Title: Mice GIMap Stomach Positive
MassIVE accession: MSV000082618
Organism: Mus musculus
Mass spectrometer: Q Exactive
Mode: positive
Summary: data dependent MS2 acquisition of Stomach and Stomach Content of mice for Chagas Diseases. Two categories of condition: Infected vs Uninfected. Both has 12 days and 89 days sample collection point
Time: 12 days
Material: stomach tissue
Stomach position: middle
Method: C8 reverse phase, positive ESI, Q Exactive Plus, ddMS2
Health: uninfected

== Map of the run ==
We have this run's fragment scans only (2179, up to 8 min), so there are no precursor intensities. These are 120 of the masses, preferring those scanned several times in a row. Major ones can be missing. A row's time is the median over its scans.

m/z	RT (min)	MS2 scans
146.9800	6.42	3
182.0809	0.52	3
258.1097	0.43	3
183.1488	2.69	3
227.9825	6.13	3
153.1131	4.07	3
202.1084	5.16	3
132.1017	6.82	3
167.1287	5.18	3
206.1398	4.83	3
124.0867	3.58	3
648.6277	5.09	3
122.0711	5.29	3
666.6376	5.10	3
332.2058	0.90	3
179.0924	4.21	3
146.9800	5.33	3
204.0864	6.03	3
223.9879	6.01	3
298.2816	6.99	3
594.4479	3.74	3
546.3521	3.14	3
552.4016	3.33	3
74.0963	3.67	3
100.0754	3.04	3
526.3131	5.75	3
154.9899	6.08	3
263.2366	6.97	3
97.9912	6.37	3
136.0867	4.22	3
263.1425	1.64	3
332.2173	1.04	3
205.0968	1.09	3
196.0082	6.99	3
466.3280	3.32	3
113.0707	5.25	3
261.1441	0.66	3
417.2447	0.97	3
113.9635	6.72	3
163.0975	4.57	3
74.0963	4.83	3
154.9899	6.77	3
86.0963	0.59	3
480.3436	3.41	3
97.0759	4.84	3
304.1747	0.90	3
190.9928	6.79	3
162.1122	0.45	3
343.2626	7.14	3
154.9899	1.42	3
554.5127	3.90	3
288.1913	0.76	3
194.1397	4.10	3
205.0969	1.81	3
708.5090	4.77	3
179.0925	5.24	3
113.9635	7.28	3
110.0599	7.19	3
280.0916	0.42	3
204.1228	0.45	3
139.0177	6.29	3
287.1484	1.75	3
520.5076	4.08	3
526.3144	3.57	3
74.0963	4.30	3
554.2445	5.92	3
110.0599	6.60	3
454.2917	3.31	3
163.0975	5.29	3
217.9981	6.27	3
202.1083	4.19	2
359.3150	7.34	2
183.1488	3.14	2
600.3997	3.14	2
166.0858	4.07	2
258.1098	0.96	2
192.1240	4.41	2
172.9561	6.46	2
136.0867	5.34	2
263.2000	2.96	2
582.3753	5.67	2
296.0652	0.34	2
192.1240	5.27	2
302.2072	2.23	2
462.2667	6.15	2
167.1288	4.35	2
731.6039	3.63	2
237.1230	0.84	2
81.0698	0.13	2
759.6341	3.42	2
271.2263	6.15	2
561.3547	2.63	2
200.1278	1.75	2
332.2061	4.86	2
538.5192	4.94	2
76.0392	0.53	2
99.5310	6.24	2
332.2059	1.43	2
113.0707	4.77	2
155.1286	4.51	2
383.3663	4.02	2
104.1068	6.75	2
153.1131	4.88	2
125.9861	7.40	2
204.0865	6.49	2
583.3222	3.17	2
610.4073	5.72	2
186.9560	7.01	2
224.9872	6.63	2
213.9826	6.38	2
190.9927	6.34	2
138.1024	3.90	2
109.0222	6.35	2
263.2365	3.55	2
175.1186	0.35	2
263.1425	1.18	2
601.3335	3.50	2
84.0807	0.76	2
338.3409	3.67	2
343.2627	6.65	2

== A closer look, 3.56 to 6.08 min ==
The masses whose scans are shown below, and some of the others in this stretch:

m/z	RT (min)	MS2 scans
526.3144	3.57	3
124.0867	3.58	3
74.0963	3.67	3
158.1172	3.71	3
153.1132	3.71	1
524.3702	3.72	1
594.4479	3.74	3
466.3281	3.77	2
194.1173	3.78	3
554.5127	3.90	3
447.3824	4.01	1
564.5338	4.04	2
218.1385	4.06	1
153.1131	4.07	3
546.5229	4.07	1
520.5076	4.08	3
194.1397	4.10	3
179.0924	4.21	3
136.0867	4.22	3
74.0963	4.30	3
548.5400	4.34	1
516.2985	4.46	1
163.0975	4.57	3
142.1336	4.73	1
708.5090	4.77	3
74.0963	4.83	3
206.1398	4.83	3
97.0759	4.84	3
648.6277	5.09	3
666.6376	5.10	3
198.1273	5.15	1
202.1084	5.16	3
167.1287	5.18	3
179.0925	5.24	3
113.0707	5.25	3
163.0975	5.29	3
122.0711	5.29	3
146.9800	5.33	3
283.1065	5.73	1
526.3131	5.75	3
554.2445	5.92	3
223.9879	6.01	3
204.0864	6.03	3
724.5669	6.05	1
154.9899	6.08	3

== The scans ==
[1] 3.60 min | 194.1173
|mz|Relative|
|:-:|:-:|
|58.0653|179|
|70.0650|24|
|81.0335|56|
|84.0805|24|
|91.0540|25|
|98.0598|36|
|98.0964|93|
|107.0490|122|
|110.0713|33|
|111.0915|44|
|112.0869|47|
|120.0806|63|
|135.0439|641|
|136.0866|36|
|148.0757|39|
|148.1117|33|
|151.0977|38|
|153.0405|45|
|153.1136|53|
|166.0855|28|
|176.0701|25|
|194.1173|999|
Ion formula C11H16NO2+; adduct and structure open. Confidence 1.00.
Annotated peaks: 58.0653 C3H8N+; 81.0335 C5H5O+; 98.0598 C5H8NO+; 98.0964 C6H12N+; 107.0490 C7H7O+; 120.0806 C8H10N+; 135.0439 C8H7O2+; 148.0757 C9H10NO+; 148.1117 C10H14N+; 166.0855 C9H12NO2+; 194.1173 C11H16NO2+ precursor

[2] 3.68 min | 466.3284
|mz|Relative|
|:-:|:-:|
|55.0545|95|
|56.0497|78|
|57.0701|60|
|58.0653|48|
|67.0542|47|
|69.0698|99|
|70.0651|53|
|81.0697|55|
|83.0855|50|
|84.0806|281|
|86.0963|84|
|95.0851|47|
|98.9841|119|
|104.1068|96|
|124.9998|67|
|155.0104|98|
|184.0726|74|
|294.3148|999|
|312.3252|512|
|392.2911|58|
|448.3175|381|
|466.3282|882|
C23H49NO6P+; most likely C23H48NO6P as [M+H]+. No structure assigned. Confidence 0.97. Likely class: Glycerophospholipids.
Annotated peaks: 55.0545 C4H7+; 56.0497 C3H6N+; 57.0701 C4H9+; 58.0653 C3H8N+; 67.0542 C5H7+; 69.0698 C5H9+; 70.0651 C4H8N+; 81.0697 C6H9+; 83.0855 C6H11+; 84.0806 C5H10N+; 86.0963 C5H12N+; 95.0851 C7H11+; 98.9841 H4O4P+; 104.1068 C5H14NO+; 124.9998 C2H6O4P+; 155.0104 C3H8O5P+; 184.0726 C5H15NO4P+; 294.3148 C20H40N+; 312.3252 C20H42NO+; 392.2911 C20H43NO4P+; 448.3175 C23H47NO5P+; 466.3282 C23H49NO6P+ precursor

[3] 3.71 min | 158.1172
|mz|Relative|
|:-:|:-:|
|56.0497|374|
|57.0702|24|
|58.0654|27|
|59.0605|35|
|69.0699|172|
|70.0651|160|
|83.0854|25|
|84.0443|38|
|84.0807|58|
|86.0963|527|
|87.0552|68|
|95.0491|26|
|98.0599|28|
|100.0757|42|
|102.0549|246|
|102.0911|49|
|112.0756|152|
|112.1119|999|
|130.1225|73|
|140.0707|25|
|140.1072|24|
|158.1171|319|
C8H16NO2+; most likely C8H15NO2 as [M+H]+. No structure assigned. Confidence 0.88. Likely class: Carboxylic acids and derivatives.
Ranked candidates for C8H15NO2 [M+H]+: 2-(ethenylamino)-4-methylpentanoic acid, C=CNC(CC(C)C)C(=O)O 13%; 2-methyl-4-(2-methylpropyl)-1,3-oxazolidin-5-one, CC(C)CC1NC(C)OC1=O 4%; other 83%
Annotated peaks: 56.0497 C3H6N+; 69.0699 C5H9+; 70.0651 C4H8N+; 84.0807 C5H10N+; 86.0963 C5H12N+; 100.0757 C5H10NO+; 102.0549 C4H8NO2+; 102.0911 C5H12NO+; 112.0756 C6H10NO+; 112.1119 C7H14N+; 130.1225 C7H16NO+; 158.1171 C8H16NO2+ precursor

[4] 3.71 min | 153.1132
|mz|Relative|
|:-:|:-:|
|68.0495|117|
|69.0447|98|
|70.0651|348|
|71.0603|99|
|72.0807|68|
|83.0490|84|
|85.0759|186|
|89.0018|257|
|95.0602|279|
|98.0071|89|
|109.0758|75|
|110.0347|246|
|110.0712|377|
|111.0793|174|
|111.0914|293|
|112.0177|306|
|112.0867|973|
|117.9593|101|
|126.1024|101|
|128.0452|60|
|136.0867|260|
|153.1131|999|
Ion formula C7H13N4+; adduct and structure open. Confidence 1.00.
Annotated peaks: 68.0495 C4H6N+; 69.0447 C3H5N2+; 70.0651 C4H8N+; 71.0603 C3H7N2+; 72.0807 C4H10N+; 85.0759 C4H9N2+; 95.0602 C5H7N2+; 109.0758 C6H9N2+; 110.0712 C5H8N3+; 111.0914 C6H11N2+; 112.0867 C5H10N3+; 126.1024 C6H12N3+; 136.0867 C7H10N3+; 153.1131 C7H13N4+ precursor

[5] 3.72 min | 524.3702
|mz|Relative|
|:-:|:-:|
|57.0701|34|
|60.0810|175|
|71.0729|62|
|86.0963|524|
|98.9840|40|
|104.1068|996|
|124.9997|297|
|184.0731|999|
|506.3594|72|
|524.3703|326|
[M+H]+ of LPC 18:0, C26H54NO7P (rule-based lipid annotation).
Annotated peaks: 60.0810 C3H10N+; 86.0963 C5H12N+; 98.9840 H4O4P+; 104.1068 C5H14NO+; 124.9997 C2H6O4P+; 184.0731 C5H15NO4P+; 506.3594 C26H53NO6P+; 524.3703 C26H55NO7P+ precursor

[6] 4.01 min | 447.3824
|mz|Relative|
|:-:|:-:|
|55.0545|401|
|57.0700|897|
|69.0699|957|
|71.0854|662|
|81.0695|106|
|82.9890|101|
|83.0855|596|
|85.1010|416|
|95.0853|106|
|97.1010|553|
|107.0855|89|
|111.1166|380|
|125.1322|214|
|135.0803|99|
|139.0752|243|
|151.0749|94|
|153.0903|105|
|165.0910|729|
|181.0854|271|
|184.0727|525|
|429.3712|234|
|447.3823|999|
Precursor ion composition C29H51O3+; no structure assigned.
Annotated peaks: 55.0545 C4H7+; 57.0700 C4H9+; 69.0699 C5H9+; 71.0854 C5H11+; 81.0695 C6H9+; 83.0855 C6H11+; 85.1010 C6H13+; 95.0853 C7H11+; 97.1010 C7H13+; 107.0855 C8H11+; 111.1166 C8H15+; 125.1322 C9H17+; 135.0803 C9H11O+; 139.0752 C8H11O2+; 151.0749 C9H11O2+; 153.0903 C9H13O2+; 165.0910 C10H13O2+; 181.0854 C10H13O3+; 429.3712 C29H49O2+; 447.3823 C29H51O3+ precursor

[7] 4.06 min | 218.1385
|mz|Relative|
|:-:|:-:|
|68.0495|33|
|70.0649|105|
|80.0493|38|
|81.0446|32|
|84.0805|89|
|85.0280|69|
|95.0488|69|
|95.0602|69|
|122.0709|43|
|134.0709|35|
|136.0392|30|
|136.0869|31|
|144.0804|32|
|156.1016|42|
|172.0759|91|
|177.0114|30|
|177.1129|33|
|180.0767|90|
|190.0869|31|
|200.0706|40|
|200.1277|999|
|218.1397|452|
Tentative composition C10H20NO4+. This scan alone may not settle the call. Confidence 0.82.
Annotated peaks: 70.0649 C4H8N+; 84.0805 C5H10N+; 85.0280 C4H5O2+; 95.0488 C6H7O+; 156.1016 C8H14NO2+; 200.1277 C10H18NO3+; 218.1397 C10H20NO4+ precursor

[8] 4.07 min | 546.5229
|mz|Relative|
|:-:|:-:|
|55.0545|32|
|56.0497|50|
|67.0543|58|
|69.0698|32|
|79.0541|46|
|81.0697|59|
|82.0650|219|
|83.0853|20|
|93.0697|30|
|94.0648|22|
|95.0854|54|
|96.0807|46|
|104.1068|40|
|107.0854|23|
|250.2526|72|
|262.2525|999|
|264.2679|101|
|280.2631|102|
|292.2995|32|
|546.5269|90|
Ion formula C36H68NO2+; adduct and structure open. Confidence 1.00.
Annotated peaks: 56.0497 C3H6N+; 67.0543 C5H7+; 79.0541 C6H7+; 81.0697 C6H9+; 82.0650 C5H8N+; 95.0854 C7H11+; 96.0807 C6H10N+; 104.1068 C5H14NO+; 250.2526 C17H32N+; 262.2525 C18H32N+; 264.2679 C18H34N+; 280.2631 C18H34NO+; 546.5269 C36H68NO2+ precursor

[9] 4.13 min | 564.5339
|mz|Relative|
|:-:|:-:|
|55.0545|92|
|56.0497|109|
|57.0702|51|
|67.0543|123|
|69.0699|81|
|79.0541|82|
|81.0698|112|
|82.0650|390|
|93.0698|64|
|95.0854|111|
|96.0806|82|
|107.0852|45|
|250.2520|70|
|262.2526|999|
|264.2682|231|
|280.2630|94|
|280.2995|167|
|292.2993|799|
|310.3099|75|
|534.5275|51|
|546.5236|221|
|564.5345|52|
A weak lead: Cer 36:2;O2, C36H69NO3, [M+H]+. Confidence 0.53.
Annotated peaks: 55.0545 C4H7+; 56.0497 C3H6N+; 57.0702 C4H9+; 67.0543 C5H7+; 69.0699 C5H9+; 79.0541 C6H7+; 81.0698 C6H9+; 82.0650 C5H8N+; 93.0698 C7H9+; 95.0854 C7H11+; 96.0806 C6H10N+; 107.0852 C8H11+; 250.2520 C17H32N+; 262.2526 C18H32N+; 264.2682 C18H34N+; 280.2630 C18H34NO+; 280.2995 C19H38N+; 292.2993 C20H38N+; 310.3099 C20H40NO+; 546.5236 C36H68NO2+; 564.5345 C36H70NO3+ precursor

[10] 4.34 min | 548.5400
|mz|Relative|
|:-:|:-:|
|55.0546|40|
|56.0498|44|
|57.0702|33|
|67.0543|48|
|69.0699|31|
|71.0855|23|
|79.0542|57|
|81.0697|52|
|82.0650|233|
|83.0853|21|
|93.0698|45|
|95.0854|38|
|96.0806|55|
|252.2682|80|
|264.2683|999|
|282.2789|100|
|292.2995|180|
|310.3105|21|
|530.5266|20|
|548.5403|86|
Level 3: Cer 18:1;O2/18:0 | C36H71NO3 | [M+H-H2O]+. Double-bond positions are not determined.
Annotated peaks: 56.0498 C3H6N+; 67.0543 C5H7+; 79.0542 C6H7+; 81.0697 C6H9+; 82.0650 C5H8N+; 93.0698 C7H9+; 96.0806 C6H10N+; 252.2682 C17H34N+; 264.2683 C18H34N+; 282.2789 C18H36NO+; 292.2995 C20H38N+; 548.5403 C36H70NO2+ precursor

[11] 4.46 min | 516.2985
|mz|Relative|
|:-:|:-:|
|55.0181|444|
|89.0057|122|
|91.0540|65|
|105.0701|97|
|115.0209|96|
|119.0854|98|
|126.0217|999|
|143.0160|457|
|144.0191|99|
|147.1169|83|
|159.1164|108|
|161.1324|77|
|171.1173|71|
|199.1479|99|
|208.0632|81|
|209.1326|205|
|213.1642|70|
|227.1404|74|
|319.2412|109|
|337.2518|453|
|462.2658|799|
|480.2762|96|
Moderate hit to Taurocholic acid, OC1CC2CC(O)CCC2(C)C2CC(O)C3(C)C(C(C)CCC(=O)NCCS(=O)(=O)O)CCC3C12; C26H45NO7S as [M+H]+. The formula is firmer than the structure. The isomer taurohyocholic acid (CC(CCC(=O)NCCS(=O)(=O)O)C1CCC2C3C(O)C(O)C4CC(O)CCC4(C)C3CCC12C) fits about as well.
Annotated peaks: 119.0854 C9H11+; 126.0217 C2H8NO3S+; 147.1169 C11H15+; 159.1164 C12H15+; 161.1324 C12H17+; 171.1173 C13H15+; 199.1479 C15H19+; 208.0632 C7H14NO4S+; 209.1326 C16H17+; 213.1642 C16H21+; 319.2412 C24H31+; 337.2518 C24H33O+; 462.2658 C26H40NO4S+; 480.2762 C26H42NO5S+

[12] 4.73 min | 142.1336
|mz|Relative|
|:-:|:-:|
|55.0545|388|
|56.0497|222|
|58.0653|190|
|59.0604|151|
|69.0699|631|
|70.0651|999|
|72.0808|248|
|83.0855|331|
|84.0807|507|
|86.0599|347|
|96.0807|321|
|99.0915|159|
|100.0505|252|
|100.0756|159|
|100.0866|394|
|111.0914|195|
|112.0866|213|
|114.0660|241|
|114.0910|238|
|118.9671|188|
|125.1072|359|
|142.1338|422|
Ion formula C7H16N3+; adduct and structure open. Confidence 0.91.
Annotated peaks: 55.0545 C4H7+; 56.0497 C3H6N+; 58.0653 C3H8N+; 59.0604 C2H7N2+; 69.0699 C5H9+; 70.0651 C4H8N+; 72.0808 C4H10N+; 83.0855 C6H11+; 84.0807 C5H10N+; 96.0807 C6H10N+; 99.0915 C5H11N2+; 100.0866 C4H10N3+; 111.0914 C6H11N2+; 112.0866 C5H10N3+; 125.1072 C7H13N2+; 142.1338 C7H16N3+ precursor

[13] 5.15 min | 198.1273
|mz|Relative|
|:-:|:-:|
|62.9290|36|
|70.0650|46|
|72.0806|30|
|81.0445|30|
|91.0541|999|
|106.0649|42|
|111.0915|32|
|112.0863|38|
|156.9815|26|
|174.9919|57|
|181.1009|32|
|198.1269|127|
Ion formula C14H16N+; adduct and structure open. Confidence 1.00. Likely class: Benzene and substituted derivatives.
Annotated peaks: 70.0650 C4H8N+; 91.0541 C7H7+; 106.0649 C7H8N+; 198.1269 C14H16N+ precursor

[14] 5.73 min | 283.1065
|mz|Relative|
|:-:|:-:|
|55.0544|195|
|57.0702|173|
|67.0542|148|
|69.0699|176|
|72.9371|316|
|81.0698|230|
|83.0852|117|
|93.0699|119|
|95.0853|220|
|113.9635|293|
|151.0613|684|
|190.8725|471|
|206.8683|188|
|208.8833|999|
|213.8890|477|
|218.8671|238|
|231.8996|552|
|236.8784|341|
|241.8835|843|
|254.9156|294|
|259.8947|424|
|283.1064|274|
Tentative composition C16H15N2O3+. This spectrum alone may not be enough to confirm it. Some main peaks are unassigned, so the spectrum may be mixed.

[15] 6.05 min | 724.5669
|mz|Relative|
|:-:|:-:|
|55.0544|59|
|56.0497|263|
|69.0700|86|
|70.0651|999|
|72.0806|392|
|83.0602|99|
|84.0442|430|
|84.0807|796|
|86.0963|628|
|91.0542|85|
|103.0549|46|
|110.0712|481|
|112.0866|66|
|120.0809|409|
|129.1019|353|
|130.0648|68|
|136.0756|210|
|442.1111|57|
By mass alone: 136.0756 C8H10NO+, 130.0648 C9H8N+, 129.1019 C6H13N2O+, 120.0809 C8H10N+, 112.0866 C5H10N3+, 110.0712 C5H8N3+, 91.0542 C7H7+, 86.0963 C5H12N+, 84.0807 C5H10N+, 84.0442 C4H6NO+, 83.0602 C4H7N2+, 72.0806 C4H10N+, 70.0651 C4H8N+, 69.0700 C5H9+, 56.0497 C3H6N+, 55.0544 C4H7+. Possible markers: 136.0756 (tyrosine immonium), 120.0809 (phenylalanine immonium), 110.0712 (histidine immonium). Formula candidates: C37H78N3O10+ 0.44. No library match.

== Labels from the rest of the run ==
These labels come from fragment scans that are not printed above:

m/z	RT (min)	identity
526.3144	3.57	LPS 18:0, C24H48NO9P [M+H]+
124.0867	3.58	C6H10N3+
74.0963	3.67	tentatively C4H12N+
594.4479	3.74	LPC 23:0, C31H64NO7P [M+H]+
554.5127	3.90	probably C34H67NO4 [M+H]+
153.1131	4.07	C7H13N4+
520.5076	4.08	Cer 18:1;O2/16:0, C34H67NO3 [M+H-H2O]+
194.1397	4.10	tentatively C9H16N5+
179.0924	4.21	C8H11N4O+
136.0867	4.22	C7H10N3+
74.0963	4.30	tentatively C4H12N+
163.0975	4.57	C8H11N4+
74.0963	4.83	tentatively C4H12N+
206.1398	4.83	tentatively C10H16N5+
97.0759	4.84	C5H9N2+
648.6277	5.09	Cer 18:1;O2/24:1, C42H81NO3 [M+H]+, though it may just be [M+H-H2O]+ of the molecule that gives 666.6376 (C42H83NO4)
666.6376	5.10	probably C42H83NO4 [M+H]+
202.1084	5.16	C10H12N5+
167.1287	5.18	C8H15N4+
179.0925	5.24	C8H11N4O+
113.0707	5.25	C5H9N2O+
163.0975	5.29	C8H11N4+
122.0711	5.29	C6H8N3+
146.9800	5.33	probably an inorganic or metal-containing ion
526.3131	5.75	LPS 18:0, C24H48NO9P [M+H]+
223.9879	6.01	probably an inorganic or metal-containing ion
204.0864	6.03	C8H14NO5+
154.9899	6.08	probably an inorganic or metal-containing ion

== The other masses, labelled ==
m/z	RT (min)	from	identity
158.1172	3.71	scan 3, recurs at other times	probably C8H15NO2 [M+H]+ (perhaps background, or a peak's tail)
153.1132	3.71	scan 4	C7H13N4+
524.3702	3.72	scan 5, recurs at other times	LPC 18:0, C26H54NO7P [M+H]+ (perhaps background, or a peak's tail)
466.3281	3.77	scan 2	probably C23H48NO6P [M+H]+
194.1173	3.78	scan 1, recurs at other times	C11H16NO2+ (perhaps background, or a peak's tail)
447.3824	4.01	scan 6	C29H51O3+
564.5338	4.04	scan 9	tentatively Cer 36:2;O2, C36H69NO3 [M+H]+
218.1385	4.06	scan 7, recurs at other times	tentatively C10H20NO4+ (perhaps background, or a peak's tail)
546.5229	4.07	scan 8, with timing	probably [M+H-H2O]+ of the molecule that gives 564.5338 (tentatively Cer 36:2;O2)
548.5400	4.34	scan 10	Cer 18:1;O2/18:0, C36H71NO3 [M+H-H2O]+
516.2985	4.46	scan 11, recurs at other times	tentatively Taurocholic acid or an isomer, C26H45NO7S [M+H]+ (perhaps background, or a peak's tail)
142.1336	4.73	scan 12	C7H16N3+
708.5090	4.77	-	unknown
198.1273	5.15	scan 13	C14H16N+
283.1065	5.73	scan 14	tentatively C16H15N2O3+ (the spectrum may be mixed)
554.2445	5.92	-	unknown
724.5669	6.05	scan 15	unknown

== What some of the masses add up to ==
- At 4.04 min, 2 masses probably come from one molecule, tentatively Cer 36:2;O2 (C36H69NO3): 564.5338 [M+H]+ and 546.5229 [M+H-H2O]+.